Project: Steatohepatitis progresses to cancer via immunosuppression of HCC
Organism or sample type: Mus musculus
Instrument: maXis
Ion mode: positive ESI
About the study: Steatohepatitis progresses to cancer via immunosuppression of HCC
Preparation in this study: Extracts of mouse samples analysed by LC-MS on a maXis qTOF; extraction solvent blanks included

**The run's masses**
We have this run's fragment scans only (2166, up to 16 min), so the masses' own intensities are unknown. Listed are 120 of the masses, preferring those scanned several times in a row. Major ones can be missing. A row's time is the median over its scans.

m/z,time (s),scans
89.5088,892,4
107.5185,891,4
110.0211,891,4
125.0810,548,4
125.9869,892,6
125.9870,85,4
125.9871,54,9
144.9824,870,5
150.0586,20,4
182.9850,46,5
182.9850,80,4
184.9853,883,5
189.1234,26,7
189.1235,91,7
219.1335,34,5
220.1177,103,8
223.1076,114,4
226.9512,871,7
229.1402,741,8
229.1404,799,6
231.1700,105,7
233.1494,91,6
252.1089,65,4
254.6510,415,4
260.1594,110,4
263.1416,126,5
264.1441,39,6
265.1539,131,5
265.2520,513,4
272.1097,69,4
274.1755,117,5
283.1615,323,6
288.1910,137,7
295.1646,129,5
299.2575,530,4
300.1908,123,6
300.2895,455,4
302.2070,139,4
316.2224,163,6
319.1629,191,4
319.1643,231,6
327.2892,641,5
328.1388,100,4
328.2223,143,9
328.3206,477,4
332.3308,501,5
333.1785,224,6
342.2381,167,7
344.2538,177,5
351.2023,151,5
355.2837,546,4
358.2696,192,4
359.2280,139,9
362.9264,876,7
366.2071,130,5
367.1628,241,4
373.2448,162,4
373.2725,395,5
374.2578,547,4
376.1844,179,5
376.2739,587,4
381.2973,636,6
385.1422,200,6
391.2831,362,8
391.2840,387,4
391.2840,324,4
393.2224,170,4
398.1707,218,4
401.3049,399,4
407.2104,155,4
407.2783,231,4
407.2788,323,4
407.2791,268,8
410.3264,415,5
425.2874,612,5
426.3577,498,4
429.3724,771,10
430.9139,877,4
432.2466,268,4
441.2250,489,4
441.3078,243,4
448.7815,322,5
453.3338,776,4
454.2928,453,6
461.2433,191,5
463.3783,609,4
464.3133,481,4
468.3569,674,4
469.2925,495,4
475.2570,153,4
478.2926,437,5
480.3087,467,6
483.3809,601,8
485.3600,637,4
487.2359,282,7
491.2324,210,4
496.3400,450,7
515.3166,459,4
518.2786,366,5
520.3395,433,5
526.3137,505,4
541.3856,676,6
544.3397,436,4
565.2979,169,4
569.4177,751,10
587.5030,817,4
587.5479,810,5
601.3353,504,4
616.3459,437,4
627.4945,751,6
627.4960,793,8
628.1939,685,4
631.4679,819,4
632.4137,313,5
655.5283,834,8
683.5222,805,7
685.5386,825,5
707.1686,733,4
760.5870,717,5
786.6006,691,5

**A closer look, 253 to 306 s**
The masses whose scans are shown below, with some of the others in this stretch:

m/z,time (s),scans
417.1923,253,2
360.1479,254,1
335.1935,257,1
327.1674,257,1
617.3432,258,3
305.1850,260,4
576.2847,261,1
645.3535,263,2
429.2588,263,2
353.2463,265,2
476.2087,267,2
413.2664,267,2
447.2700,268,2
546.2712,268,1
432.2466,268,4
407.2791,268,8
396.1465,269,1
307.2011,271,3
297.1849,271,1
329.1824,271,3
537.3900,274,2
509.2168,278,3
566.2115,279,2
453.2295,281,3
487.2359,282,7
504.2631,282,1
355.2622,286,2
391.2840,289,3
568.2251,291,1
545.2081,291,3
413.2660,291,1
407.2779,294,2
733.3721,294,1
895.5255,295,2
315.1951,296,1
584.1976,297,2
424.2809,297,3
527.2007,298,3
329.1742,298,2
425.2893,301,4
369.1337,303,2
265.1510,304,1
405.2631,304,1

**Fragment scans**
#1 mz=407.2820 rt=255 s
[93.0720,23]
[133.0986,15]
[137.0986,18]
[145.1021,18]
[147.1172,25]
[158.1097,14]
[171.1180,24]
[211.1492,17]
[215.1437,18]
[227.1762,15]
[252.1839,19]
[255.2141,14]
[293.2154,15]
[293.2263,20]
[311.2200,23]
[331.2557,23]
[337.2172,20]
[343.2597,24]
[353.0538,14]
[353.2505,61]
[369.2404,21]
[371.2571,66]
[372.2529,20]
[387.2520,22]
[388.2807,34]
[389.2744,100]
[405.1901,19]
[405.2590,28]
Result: Mass differences fit 3 H2O to 353.2505. Fragments with one fitting formula: 147.1172 C11H15+.

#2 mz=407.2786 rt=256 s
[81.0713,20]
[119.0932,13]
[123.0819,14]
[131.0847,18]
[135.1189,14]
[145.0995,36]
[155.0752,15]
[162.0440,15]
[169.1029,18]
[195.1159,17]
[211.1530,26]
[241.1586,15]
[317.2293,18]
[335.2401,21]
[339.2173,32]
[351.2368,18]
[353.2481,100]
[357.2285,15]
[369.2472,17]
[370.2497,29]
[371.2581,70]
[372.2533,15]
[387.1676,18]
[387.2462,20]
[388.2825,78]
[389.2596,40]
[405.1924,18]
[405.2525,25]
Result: Likely formula C24H38O5 ([M+H]+, ion C24H39O5+).

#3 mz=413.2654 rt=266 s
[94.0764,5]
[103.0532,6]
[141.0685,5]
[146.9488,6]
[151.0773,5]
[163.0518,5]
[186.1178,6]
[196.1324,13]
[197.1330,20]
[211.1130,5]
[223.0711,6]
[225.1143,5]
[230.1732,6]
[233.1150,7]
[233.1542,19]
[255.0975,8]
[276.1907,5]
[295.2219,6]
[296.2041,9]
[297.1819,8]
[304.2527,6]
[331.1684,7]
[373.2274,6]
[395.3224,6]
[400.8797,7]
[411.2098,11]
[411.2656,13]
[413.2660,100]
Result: Ion formula probably C24H38NaO4+.

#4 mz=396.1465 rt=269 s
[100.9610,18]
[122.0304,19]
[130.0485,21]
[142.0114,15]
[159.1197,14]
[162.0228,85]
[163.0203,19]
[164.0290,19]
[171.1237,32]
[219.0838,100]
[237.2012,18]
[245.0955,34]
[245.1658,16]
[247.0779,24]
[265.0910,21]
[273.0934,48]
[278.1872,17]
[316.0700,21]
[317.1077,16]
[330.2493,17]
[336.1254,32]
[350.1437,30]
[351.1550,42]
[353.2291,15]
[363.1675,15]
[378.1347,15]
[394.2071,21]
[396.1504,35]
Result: Mass differences fit C2H4O2 to 336.1254. Fragments with one fitting formula: 171.1237 C7H15N4O+.

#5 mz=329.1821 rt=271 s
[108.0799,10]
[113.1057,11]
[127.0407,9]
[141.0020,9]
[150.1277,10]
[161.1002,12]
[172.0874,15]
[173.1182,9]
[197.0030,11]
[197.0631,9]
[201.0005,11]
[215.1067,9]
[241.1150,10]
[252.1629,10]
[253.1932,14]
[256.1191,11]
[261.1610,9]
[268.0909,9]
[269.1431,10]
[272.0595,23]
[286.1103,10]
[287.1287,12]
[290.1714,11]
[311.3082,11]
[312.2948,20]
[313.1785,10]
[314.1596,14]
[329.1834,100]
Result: Ion formula probably C17H26N2NaO3+. Another ion of the same compound would help confirm this.

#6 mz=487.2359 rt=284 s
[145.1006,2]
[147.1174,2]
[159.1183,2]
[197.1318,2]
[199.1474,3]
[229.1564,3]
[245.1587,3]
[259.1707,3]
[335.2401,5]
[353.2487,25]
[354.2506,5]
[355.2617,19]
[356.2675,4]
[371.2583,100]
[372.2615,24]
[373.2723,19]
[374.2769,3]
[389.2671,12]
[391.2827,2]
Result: Ion formula probably C24H39O8S+. This scan alone may not settle the call.

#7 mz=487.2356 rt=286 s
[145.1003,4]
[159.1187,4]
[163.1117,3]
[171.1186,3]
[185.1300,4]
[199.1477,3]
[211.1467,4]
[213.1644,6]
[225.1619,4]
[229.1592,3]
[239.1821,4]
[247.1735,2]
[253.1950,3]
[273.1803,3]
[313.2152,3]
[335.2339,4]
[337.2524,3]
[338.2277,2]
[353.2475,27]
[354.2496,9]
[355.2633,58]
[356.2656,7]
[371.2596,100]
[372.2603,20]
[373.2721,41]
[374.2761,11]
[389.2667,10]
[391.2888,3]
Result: Ion formula probably C24H39O8S+. This scan alone may not settle the call.

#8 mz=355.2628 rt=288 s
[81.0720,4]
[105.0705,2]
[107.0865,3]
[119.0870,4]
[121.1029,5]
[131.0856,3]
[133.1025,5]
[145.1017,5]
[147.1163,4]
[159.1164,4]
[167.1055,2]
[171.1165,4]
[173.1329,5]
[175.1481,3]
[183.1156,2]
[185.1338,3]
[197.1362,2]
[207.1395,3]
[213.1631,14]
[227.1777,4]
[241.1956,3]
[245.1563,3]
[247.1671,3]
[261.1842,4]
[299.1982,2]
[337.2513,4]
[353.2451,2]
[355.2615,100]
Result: The ion is C24H35O2+. Likely class: Steroids and steroid derivatives. Possibly formed in the source.
Annotated peaks: m/z 105.0705 C8H9+; m/z 107.0865 C8H11+; m/z 131.0856 C10H11+; m/z 145.1017 C11H13+; m/z 147.1163 C11H15+; m/z 159.1164 C12H15+; m/z 171.1165 C13H15+; m/z 173.1329 C13H17+; m/z 175.1481 C13H19+; m/z 213.1631 C16H21+; m/z 241.1956 C18H25+; m/z 261.1842 C17H25O2+ loss of C7H10; m/z 337.2513 C24H33O+ loss of H2O; m/z 355.2615 C24H35O2+ precursor

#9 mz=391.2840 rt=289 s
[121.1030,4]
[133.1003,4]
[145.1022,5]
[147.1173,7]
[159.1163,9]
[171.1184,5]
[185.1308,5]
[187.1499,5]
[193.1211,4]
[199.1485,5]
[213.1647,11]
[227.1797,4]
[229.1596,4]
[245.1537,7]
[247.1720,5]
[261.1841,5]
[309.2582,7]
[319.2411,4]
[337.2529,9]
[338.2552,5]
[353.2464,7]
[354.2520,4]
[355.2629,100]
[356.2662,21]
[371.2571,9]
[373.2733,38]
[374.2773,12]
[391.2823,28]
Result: The ion is C24H39O4+. Likely class: Steroids and steroid derivatives.
Annotated peaks: m/z 145.1022 C11H13+; m/z 147.1173 C11H15+; m/z 159.1163 C12H15+; m/z 199.1485 C15H19+; m/z 213.1647 C16H21+; m/z 227.1797 C17H23+; m/z 245.1537 C16H21O2+; m/z 261.1841 C17H25O2+; m/z 309.2582 C23H33+; m/z 319.2411 C24H31+; m/z 337.2529 C24H33O+ loss of 3 H2O; m/z 355.2629 C24H35O2+ loss of 2 H2O; m/z 373.2733 C24H37O3+ loss of H2O; m/z 391.2823 C24H39O4+ precursor

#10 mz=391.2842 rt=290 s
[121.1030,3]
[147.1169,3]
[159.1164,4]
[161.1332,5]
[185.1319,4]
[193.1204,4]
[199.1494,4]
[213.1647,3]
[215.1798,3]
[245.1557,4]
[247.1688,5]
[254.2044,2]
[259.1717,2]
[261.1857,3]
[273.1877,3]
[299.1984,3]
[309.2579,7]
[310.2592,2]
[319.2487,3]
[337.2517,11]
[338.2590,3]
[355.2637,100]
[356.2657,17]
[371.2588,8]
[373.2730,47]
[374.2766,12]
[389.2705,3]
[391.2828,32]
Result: The ion is C24H39O4+. Likely class: Steroids and steroid derivatives.
Annotated peaks: m/z 161.1332 C12H17+; m/z 247.1688 C16H23O2+; m/z 309.2579 C23H33+; m/z 337.2517 C24H33O+ loss of 3 H2O; m/z 355.2637 C24H35O2+ loss of 2 H2O; m/z 373.2730 C24H37O3+ loss of H2O; m/z 391.2828 C24H39O4+ precursor

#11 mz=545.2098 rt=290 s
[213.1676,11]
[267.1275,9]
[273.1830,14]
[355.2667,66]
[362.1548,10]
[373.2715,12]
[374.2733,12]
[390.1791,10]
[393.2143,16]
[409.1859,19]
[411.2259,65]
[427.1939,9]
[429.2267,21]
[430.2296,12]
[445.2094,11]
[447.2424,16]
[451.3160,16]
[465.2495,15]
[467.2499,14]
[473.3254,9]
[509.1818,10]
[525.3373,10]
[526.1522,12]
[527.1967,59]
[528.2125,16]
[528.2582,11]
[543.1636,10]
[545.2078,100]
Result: Formula candidates: C23H37N4O7S2+, score 0.28.

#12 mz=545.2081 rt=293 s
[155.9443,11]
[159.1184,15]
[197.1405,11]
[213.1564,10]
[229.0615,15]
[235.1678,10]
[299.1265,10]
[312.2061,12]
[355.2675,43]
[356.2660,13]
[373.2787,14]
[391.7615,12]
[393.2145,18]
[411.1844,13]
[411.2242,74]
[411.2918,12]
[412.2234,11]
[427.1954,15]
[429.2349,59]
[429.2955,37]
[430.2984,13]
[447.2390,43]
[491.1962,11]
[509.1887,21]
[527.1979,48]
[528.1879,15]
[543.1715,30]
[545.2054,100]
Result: Mass differences fit H2O to 527.1979, 2 H2O to 509.1887.

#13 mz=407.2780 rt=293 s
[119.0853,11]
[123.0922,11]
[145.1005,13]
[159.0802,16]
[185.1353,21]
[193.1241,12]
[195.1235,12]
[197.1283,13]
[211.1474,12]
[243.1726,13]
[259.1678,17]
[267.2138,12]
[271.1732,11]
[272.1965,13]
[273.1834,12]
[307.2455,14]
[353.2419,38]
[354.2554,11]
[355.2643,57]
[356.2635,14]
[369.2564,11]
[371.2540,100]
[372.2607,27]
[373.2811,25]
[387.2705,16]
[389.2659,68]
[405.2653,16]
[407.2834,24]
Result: Likely formula C24H38O5 ([M+H]+, ion C24H39O5+).

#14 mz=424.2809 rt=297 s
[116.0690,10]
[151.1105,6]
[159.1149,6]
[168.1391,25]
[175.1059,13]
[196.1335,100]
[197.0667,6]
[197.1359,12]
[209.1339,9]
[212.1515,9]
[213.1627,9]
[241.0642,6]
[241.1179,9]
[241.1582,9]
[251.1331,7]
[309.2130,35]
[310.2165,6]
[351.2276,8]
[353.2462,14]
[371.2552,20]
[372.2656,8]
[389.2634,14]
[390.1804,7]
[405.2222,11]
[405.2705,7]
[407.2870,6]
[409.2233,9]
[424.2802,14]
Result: Ion formula probably C22H38N3O5+.
Annotated peaks: m/z 168.1391 C10H18NO+; m/z 196.1335 C11H18NO2+; m/z 241.1179 C11H17N2O4+; m/z 351.2276 C19H31N2O4+ loss of C3H7NO; m/z 353.2462 C22H31N3O+•; m/z 371.2552 C19H35N2O5+ loss of C3H3N; m/z 424.2802 C22H38N3O5+ precursor

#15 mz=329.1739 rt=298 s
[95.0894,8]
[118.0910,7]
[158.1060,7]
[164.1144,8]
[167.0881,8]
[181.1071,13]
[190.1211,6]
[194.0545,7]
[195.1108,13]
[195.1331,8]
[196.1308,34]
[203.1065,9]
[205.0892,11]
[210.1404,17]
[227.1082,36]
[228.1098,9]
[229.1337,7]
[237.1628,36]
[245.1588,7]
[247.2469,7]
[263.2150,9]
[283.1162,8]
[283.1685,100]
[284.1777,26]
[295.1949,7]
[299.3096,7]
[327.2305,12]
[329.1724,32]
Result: The ion is C20H25O4+.
Annotated peaks: m/z 203.1065 C13H15O2+; m/z 210.1404 C16H18+•; m/z 237.1628 C18H21+ loss of C2H4O4; m/z 283.1685 C19H23O2+ loss of CH2O2; m/z 284.1777 C19H24O2+•; m/z 329.1724 C20H25O4+ precursor

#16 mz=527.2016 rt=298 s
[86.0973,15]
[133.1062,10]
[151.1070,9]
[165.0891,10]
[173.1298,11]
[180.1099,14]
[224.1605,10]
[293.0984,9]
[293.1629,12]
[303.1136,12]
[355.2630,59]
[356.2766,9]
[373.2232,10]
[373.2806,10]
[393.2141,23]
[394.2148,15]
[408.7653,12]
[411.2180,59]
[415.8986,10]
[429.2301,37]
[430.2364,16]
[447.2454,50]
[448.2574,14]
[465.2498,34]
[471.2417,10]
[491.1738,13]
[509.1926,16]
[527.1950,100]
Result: Mass differences fit H2O to 509.1926, SO3 to 447.2454. Fragments with one fitting formula: 151.1070 C5H15N2O3+.

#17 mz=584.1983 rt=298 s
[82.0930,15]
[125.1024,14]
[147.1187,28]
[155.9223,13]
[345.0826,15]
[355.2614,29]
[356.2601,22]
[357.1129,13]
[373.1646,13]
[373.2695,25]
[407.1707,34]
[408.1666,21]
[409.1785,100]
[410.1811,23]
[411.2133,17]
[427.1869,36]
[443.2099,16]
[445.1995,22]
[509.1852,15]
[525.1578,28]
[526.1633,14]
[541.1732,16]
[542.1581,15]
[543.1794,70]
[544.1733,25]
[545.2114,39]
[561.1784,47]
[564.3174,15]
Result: Mass differences fit C6H8O6 to 408.1666.

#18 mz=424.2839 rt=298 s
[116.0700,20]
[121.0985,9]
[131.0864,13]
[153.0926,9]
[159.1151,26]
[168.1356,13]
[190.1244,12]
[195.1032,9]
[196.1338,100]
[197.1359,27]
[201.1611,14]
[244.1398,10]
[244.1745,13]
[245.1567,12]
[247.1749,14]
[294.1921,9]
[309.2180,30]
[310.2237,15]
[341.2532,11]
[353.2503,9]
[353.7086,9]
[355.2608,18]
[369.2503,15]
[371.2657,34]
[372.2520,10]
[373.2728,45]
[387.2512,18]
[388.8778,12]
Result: Ion formula probably C27H38NO3+. Much of the strong signal is not assigned to this ion.

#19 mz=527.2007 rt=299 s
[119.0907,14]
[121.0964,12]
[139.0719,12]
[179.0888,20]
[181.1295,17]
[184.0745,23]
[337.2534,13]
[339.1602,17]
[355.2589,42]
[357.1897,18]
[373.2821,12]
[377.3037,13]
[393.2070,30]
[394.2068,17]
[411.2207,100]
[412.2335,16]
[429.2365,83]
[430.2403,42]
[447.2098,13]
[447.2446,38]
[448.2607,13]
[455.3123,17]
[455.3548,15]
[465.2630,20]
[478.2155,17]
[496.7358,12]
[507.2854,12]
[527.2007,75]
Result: Mass differences fit SO3 to 447.2446. Fragments with one fitting formula: 121.0964 C4H13N2O2+.

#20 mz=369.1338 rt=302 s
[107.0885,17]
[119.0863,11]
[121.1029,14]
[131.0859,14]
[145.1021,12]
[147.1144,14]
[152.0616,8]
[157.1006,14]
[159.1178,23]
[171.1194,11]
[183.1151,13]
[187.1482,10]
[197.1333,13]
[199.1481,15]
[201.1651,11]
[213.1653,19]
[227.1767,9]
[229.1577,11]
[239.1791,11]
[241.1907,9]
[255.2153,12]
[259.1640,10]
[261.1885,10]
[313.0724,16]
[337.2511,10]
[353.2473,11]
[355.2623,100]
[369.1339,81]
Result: Ion formula probably C16H26NaO6S+. Another ion of the same compound would help confirm this.

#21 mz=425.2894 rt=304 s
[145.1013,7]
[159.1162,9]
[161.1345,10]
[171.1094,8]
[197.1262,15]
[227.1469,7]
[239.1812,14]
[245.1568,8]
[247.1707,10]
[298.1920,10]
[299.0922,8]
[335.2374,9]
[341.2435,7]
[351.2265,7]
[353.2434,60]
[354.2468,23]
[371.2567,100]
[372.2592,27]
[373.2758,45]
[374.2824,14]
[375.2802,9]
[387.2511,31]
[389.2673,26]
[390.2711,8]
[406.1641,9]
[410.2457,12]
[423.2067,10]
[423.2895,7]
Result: Likely formula C24H40O6 ([M+H]+, ion C24H41O6+).

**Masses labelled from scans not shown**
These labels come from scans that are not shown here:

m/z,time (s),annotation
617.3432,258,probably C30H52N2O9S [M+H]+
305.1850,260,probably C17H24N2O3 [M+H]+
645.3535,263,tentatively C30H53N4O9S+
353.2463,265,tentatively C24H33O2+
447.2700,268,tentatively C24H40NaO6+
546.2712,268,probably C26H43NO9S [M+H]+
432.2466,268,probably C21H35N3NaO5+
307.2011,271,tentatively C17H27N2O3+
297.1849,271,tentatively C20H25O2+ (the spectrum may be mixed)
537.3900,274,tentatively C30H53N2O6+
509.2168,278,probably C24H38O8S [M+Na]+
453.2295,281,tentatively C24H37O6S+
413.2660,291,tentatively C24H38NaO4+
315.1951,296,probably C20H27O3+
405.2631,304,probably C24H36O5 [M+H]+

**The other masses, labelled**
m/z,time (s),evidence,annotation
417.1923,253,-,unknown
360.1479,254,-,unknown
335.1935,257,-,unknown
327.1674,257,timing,probably [M+Na]+ of the molecule that gives 305.1850 (C17H24N2O3)
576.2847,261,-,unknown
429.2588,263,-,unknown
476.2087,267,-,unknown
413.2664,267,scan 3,tentatively C24H38NaO4+
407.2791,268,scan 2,probably C24H38O5 [M+H]+
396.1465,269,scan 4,unknown
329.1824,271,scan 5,tentatively C17H26N2NaO3+
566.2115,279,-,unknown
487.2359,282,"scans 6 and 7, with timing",probably [M+H]+ of the molecule that gives 509.2168 (C24H38O8S)
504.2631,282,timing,probably [M+NH4]+ of the molecule that gives 509.2168 (C24H38O8S)
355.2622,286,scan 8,C24H35O2+
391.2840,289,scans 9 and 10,C24H39O4+
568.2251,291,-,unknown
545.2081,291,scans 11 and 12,unknown
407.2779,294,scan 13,probably C24H38O5 [M+H]+
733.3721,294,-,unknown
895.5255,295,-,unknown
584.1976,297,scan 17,unknown
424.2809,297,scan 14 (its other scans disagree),tentatively C22H38N3O5+
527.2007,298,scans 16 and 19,unknown
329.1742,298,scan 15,C20H25O4+
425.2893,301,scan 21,probably C24H40O6 [M+H]+
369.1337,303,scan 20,tentatively C16H26NaO6S+
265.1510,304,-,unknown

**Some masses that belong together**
- At 260 s, 2 masses probably come from one molecule, C17H24N2O3: 305.1850 [M+H]+ and 327.1674 [M+Na]+.
- At 278 s, 3 masses probably come from one molecule, C24H38O8S: 509.2168 [M+Na]+, 487.2359 [M+H]+ and 504.2631 [M+NH4]+.